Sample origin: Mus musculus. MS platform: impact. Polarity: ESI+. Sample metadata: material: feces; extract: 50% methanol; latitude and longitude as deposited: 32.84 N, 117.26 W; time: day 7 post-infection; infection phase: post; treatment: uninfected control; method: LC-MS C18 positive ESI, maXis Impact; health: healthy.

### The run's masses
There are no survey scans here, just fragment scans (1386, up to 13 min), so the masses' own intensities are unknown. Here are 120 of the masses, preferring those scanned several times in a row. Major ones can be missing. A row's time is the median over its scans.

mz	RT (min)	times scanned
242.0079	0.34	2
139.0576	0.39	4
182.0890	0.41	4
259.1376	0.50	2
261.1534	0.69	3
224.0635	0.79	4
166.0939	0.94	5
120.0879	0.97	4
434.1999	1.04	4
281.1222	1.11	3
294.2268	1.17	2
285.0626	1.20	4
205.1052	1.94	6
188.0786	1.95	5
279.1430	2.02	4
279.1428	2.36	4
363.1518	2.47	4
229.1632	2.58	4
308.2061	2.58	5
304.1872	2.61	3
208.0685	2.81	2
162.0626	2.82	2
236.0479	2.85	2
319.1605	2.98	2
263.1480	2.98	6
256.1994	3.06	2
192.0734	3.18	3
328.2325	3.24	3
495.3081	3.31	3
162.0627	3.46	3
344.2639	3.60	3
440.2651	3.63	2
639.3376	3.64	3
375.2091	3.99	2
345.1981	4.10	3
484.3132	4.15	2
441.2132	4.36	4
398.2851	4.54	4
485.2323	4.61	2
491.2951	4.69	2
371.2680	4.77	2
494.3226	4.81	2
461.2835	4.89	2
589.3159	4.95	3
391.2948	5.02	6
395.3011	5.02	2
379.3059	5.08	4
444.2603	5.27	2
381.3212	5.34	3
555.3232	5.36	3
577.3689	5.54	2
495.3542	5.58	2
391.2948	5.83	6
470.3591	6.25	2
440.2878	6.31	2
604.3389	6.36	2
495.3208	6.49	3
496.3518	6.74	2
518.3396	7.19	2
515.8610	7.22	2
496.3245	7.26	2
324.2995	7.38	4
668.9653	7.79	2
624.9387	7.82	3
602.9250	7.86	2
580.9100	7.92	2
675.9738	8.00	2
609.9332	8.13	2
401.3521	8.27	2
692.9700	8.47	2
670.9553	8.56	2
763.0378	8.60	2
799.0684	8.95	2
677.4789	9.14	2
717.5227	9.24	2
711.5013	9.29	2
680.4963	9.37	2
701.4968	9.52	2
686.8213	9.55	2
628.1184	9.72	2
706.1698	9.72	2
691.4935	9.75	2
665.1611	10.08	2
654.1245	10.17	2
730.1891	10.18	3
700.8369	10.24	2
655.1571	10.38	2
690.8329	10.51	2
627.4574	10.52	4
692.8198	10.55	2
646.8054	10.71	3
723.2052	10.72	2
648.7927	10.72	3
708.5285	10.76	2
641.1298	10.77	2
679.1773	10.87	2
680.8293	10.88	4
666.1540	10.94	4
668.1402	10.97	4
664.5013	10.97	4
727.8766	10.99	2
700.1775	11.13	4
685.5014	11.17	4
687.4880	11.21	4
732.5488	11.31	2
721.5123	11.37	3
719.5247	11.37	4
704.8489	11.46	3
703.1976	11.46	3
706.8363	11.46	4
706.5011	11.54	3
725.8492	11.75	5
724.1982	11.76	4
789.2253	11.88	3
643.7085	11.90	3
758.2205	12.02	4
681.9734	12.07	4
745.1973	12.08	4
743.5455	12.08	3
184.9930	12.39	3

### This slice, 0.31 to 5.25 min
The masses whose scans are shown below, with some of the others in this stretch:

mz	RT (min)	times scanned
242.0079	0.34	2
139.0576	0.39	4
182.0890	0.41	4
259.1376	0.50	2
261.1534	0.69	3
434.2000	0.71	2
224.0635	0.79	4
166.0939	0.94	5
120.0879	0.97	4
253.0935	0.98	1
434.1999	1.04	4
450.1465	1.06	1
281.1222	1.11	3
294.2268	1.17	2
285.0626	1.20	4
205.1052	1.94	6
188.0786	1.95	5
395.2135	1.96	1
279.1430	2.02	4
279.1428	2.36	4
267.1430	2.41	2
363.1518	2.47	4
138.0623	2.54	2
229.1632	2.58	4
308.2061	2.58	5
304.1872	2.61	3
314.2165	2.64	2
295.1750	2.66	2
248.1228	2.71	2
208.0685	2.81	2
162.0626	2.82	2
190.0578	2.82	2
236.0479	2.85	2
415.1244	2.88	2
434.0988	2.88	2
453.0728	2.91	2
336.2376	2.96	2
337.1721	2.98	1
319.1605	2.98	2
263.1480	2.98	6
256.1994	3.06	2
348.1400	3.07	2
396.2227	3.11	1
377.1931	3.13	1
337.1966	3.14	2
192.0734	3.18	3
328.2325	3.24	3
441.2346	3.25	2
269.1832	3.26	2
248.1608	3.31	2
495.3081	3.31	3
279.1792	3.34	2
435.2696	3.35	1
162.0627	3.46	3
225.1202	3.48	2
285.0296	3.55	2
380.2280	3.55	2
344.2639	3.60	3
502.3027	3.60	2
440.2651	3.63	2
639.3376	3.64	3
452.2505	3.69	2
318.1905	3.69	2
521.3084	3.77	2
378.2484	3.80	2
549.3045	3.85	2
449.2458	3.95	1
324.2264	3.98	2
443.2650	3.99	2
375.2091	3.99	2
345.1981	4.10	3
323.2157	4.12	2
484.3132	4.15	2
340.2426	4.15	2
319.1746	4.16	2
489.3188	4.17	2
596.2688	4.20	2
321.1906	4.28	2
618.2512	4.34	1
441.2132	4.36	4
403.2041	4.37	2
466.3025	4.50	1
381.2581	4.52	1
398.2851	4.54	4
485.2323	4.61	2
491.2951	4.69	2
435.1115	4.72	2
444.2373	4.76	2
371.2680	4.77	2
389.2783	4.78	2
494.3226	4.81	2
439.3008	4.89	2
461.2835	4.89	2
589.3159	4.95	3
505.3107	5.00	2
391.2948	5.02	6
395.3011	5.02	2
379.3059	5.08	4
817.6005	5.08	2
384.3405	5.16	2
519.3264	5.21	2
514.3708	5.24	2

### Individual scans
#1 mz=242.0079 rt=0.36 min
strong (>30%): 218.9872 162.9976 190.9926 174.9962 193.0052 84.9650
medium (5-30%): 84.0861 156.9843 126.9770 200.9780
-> Likely inorganic or metal-containing ion. This scan alone may not settle the call.

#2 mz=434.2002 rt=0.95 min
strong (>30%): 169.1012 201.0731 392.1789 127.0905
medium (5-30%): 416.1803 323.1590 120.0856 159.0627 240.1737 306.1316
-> Unassigned.

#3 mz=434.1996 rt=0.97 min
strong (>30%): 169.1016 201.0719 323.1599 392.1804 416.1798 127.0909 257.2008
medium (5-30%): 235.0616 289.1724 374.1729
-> No confident match or formula.

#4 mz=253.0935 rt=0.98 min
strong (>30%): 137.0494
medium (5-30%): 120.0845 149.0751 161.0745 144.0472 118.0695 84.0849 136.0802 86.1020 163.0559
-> Ion formula C10H13N4O4+; adduct and structure open. This scan alone may not settle the call. Much of the strong signal is not assigned to this ion.

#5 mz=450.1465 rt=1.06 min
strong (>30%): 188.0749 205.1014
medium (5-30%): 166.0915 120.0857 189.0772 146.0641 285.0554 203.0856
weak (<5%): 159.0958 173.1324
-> Unassigned.

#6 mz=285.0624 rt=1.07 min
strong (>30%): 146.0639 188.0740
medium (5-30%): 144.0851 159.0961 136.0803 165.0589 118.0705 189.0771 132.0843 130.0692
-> Tentative composition C11H14N2O5P+. This scan alone may not settle the call. Much of the strong signal is not assigned to this ion.

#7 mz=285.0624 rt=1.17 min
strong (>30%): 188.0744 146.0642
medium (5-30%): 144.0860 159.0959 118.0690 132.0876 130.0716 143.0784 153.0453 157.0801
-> Tentative composition C11H14N2O5P+. This scan alone may not settle the call. Much of the strong signal is not assigned to this ion.

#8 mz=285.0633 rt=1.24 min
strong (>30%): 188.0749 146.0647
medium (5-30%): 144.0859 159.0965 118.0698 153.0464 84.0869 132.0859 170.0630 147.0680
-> Tentative composition C11H14N2O5P+. Much of the strong signal is not assigned to this ion.

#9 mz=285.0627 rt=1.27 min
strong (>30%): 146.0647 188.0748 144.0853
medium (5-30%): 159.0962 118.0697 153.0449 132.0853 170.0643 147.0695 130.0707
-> Tentative composition C11H14N2O5P+. This scan alone may not settle the call. Much of the strong signal is not assigned to this ion.

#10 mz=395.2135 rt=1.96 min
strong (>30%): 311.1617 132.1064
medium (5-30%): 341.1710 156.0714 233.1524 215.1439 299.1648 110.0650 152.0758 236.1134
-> Likely calcium adduct ion: CaC15H37N3O4S+.

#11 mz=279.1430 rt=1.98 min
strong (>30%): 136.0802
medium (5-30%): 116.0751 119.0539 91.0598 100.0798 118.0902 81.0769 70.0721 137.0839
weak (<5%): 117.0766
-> Tentative composition C12H23O7+. This spectrum alone may not be enough to confirm it. Much of the strong signal is not assigned to this ion.

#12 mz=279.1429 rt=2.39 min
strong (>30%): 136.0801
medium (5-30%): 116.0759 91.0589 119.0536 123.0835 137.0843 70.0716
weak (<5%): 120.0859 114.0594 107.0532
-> Tentative composition C12H23O7+. This spectrum alone may not be enough to confirm it. Much of the strong signal is not assigned to this ion.

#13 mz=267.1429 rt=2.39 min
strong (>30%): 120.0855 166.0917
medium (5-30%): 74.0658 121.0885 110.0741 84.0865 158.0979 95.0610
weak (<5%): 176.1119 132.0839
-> By mass alone: 95.0610 C5H7N2+.

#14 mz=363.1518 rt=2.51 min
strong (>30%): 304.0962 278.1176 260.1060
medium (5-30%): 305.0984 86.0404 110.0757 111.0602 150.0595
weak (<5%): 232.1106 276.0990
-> Tentative composition C16H24N2NaO6+. This ion alone may not settle the call.

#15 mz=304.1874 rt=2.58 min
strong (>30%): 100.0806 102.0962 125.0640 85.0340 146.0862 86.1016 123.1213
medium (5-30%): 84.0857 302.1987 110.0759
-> Unknown.

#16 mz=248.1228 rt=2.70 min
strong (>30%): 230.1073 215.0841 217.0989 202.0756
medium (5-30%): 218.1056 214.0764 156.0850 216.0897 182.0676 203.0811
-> Likely metal adduct ion.

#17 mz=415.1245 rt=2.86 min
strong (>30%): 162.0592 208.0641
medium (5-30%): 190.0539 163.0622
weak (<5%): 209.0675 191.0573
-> Ranked ion formulas (unconfirmed): C14H27N2O8S2+ 0.09.

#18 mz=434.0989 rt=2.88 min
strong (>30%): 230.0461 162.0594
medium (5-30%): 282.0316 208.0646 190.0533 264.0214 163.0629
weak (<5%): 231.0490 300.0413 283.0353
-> Ranked ion formulas (unconfirmed): C15H21N3O10P+ 0.24.

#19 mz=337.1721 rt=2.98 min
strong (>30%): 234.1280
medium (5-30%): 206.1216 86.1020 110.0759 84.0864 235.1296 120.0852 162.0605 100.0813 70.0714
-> Tentative composition C15H26N2NaO5+. This ion alone may not settle the call.

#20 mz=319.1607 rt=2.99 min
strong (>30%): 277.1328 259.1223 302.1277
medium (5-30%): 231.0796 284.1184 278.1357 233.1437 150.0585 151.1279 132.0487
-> Likely metal adduct ion.

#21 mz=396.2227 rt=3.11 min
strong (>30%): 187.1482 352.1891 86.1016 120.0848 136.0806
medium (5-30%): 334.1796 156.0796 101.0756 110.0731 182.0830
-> Tentative composition C24H30NO4+.

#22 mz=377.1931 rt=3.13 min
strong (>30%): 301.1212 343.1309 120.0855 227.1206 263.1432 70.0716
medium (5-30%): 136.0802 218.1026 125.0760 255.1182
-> Tentative composition C16H29N2O8+. This scan alone may not settle the call. Much of the strong signal is not assigned to this ion.

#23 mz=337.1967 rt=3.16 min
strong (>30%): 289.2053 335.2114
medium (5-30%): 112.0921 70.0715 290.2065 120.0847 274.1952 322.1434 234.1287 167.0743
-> Likely calcium adduct ion: CaC17H31NO3+.

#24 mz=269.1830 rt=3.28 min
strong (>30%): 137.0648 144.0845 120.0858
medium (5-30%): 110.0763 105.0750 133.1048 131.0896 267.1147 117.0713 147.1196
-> No annotation.

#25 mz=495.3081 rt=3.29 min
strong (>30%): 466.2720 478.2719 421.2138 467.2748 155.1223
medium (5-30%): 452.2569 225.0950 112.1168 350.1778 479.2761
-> Ranked ion formulas (unconfirmed): C26H43N2O7+ 0.13.

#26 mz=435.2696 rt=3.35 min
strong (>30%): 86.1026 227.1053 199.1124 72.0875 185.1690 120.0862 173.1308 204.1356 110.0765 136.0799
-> Unknown.

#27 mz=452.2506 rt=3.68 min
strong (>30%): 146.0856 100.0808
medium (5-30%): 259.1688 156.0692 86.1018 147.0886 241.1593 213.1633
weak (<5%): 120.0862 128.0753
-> Tentative composition C20H38NO10+. This spectrum alone may not be enough to confirm it. Much of the strong signal is not assigned to this ion.

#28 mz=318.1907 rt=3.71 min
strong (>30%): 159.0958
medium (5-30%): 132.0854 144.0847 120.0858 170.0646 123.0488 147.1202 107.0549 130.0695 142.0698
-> No confident match or formula.

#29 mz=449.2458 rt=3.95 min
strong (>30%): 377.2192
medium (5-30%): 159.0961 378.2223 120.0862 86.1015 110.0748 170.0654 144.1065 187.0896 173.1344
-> By mass alone: 173.1344 C13H17+.

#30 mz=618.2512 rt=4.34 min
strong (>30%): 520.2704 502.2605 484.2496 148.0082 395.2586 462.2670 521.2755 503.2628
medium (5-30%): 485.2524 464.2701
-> Tentative composition C26H46NNaO10PS+.
Chance of each structure for C26H46NO10PS [M+Na]+: CC(CCC(=O)NCCS(=O)(=O)O)C1CCC2C3C(O)CC4CC(OP(=O)(O)O)CCC4(C)C3CC(O)C12C (17%); not listed (83%)

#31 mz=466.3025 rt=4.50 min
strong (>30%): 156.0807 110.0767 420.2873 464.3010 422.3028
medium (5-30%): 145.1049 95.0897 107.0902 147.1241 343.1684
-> By mass alone: 147.1241 C5H15N4O+.

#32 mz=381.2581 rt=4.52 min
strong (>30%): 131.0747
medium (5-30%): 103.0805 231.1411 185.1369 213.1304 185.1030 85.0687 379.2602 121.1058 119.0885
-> Ranked ion formulas (unconfirmed): C21H37N2O2S+ 0.08.

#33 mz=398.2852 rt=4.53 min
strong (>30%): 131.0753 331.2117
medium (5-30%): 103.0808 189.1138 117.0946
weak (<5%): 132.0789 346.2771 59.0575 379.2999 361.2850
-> Ranked ion formulas (unconfirmed): C21H40N3O2S+ 0.44.

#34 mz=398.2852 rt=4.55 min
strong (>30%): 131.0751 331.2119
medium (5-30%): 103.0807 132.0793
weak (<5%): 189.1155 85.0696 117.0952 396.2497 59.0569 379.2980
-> Ranked ion formulas (unconfirmed): C21H40N3O2S+ 0.10.

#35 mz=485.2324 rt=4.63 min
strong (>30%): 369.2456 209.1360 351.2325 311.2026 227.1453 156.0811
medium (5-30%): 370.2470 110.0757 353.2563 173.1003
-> Tentative composition C24H38O8P+. Much of the strong signal is not assigned to this ion.

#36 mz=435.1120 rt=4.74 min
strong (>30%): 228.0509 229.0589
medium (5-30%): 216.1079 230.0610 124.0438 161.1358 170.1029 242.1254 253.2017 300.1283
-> Ranked ion formulas (unconfirmed): C20H18F3N4O2S+ 0.36.

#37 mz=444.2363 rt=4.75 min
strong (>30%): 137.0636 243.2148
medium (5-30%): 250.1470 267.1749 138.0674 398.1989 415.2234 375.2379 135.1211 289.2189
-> Tentative composition C20H34N3O8+. This spectrum alone may not be enough to confirm it. Much of the strong signal is not assigned to this ion.

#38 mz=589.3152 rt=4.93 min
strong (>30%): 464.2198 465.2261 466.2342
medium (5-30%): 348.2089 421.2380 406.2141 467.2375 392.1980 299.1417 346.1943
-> Ranked ion formulas (unconfirmed): C31H45N2O9+ 0.19.

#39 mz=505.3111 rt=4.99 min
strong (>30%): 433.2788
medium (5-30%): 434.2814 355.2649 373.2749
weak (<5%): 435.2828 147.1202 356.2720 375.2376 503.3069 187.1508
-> Ranked ion formulas (unconfirmed): C28H45N2O4S+ 0.16.

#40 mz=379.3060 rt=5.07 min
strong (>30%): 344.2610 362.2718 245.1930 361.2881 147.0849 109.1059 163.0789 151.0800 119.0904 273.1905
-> No confident match or formula.

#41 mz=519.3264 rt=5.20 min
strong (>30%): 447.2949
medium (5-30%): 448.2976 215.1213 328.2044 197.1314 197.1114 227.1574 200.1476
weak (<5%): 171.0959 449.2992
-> Ranked ion formulas (unconfirmed): C29H47N2O4S+ 0.11.

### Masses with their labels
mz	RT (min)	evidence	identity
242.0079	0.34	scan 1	probably an inorganic or metal-containing ion
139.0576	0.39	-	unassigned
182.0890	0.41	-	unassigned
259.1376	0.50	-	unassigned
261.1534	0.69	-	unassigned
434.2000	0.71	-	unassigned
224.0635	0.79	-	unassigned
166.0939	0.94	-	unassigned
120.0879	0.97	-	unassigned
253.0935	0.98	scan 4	probably C10H13N4O4+ (the spectrum may be mixed)
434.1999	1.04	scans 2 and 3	unassigned
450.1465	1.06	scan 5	unassigned
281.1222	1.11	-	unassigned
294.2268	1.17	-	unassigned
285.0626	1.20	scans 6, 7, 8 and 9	tentatively C11H14N2O5P+ (the spectrum may be mixed)
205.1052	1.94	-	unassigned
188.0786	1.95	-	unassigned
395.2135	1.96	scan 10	probably a calcium adduct ion
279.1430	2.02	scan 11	tentatively C12H23O7+ (the spectrum may be mixed)
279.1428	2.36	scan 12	tentatively C12H23O7+ (the spectrum may be mixed)
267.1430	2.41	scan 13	unassigned
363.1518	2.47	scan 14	tentatively C16H24N2NaO6+
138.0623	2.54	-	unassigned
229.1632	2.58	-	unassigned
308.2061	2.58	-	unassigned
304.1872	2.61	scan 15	unassigned
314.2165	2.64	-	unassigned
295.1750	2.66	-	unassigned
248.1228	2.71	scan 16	probably a metal adduct ion
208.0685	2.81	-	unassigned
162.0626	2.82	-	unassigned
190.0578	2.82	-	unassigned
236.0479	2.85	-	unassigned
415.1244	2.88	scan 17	unassigned
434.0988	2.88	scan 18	unassigned
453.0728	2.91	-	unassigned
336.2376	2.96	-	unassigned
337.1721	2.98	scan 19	tentatively C15H26N2NaO5+
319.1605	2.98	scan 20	probably a metal adduct ion
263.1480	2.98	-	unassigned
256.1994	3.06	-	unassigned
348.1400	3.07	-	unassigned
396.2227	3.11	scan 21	tentatively C24H30NO4+
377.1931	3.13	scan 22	tentatively C16H29N2O8+ (the spectrum may be mixed)
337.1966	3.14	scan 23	probably a calcium adduct ion
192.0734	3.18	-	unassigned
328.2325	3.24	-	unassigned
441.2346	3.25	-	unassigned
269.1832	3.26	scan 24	unassigned
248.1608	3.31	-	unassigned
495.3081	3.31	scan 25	unassigned
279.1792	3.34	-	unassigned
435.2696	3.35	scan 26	unassigned
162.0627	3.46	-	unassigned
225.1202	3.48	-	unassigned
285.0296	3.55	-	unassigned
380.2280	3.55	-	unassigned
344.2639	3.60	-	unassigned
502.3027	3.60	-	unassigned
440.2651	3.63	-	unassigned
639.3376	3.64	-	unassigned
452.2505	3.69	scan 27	tentatively C20H38NO10+ (the spectrum may be mixed)
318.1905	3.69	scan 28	unassigned
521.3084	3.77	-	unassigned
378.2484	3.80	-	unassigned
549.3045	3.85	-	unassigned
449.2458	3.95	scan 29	unassigned
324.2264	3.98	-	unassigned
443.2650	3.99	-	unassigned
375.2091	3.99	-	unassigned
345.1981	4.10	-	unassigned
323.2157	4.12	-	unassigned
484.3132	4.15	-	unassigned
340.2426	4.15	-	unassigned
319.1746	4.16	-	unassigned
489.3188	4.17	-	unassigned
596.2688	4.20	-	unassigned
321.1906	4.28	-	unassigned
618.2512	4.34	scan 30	tentatively C26H46NNaO10PS+
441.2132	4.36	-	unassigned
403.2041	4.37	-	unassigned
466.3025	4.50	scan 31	unassigned
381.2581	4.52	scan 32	unassigned
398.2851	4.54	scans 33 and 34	unassigned
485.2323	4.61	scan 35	tentatively C24H38O8P+ (the spectrum may be mixed)
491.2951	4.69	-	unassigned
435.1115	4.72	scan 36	unassigned
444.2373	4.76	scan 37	tentatively C20H34N3O8+ (the spectrum may be mixed)
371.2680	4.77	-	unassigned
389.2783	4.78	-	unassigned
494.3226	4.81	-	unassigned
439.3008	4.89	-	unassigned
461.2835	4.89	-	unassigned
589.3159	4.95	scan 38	unassigned
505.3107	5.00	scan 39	unassigned
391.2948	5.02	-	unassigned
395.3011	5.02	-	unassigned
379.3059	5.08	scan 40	unassigned
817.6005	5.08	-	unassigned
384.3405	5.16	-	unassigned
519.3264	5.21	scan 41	unassigned
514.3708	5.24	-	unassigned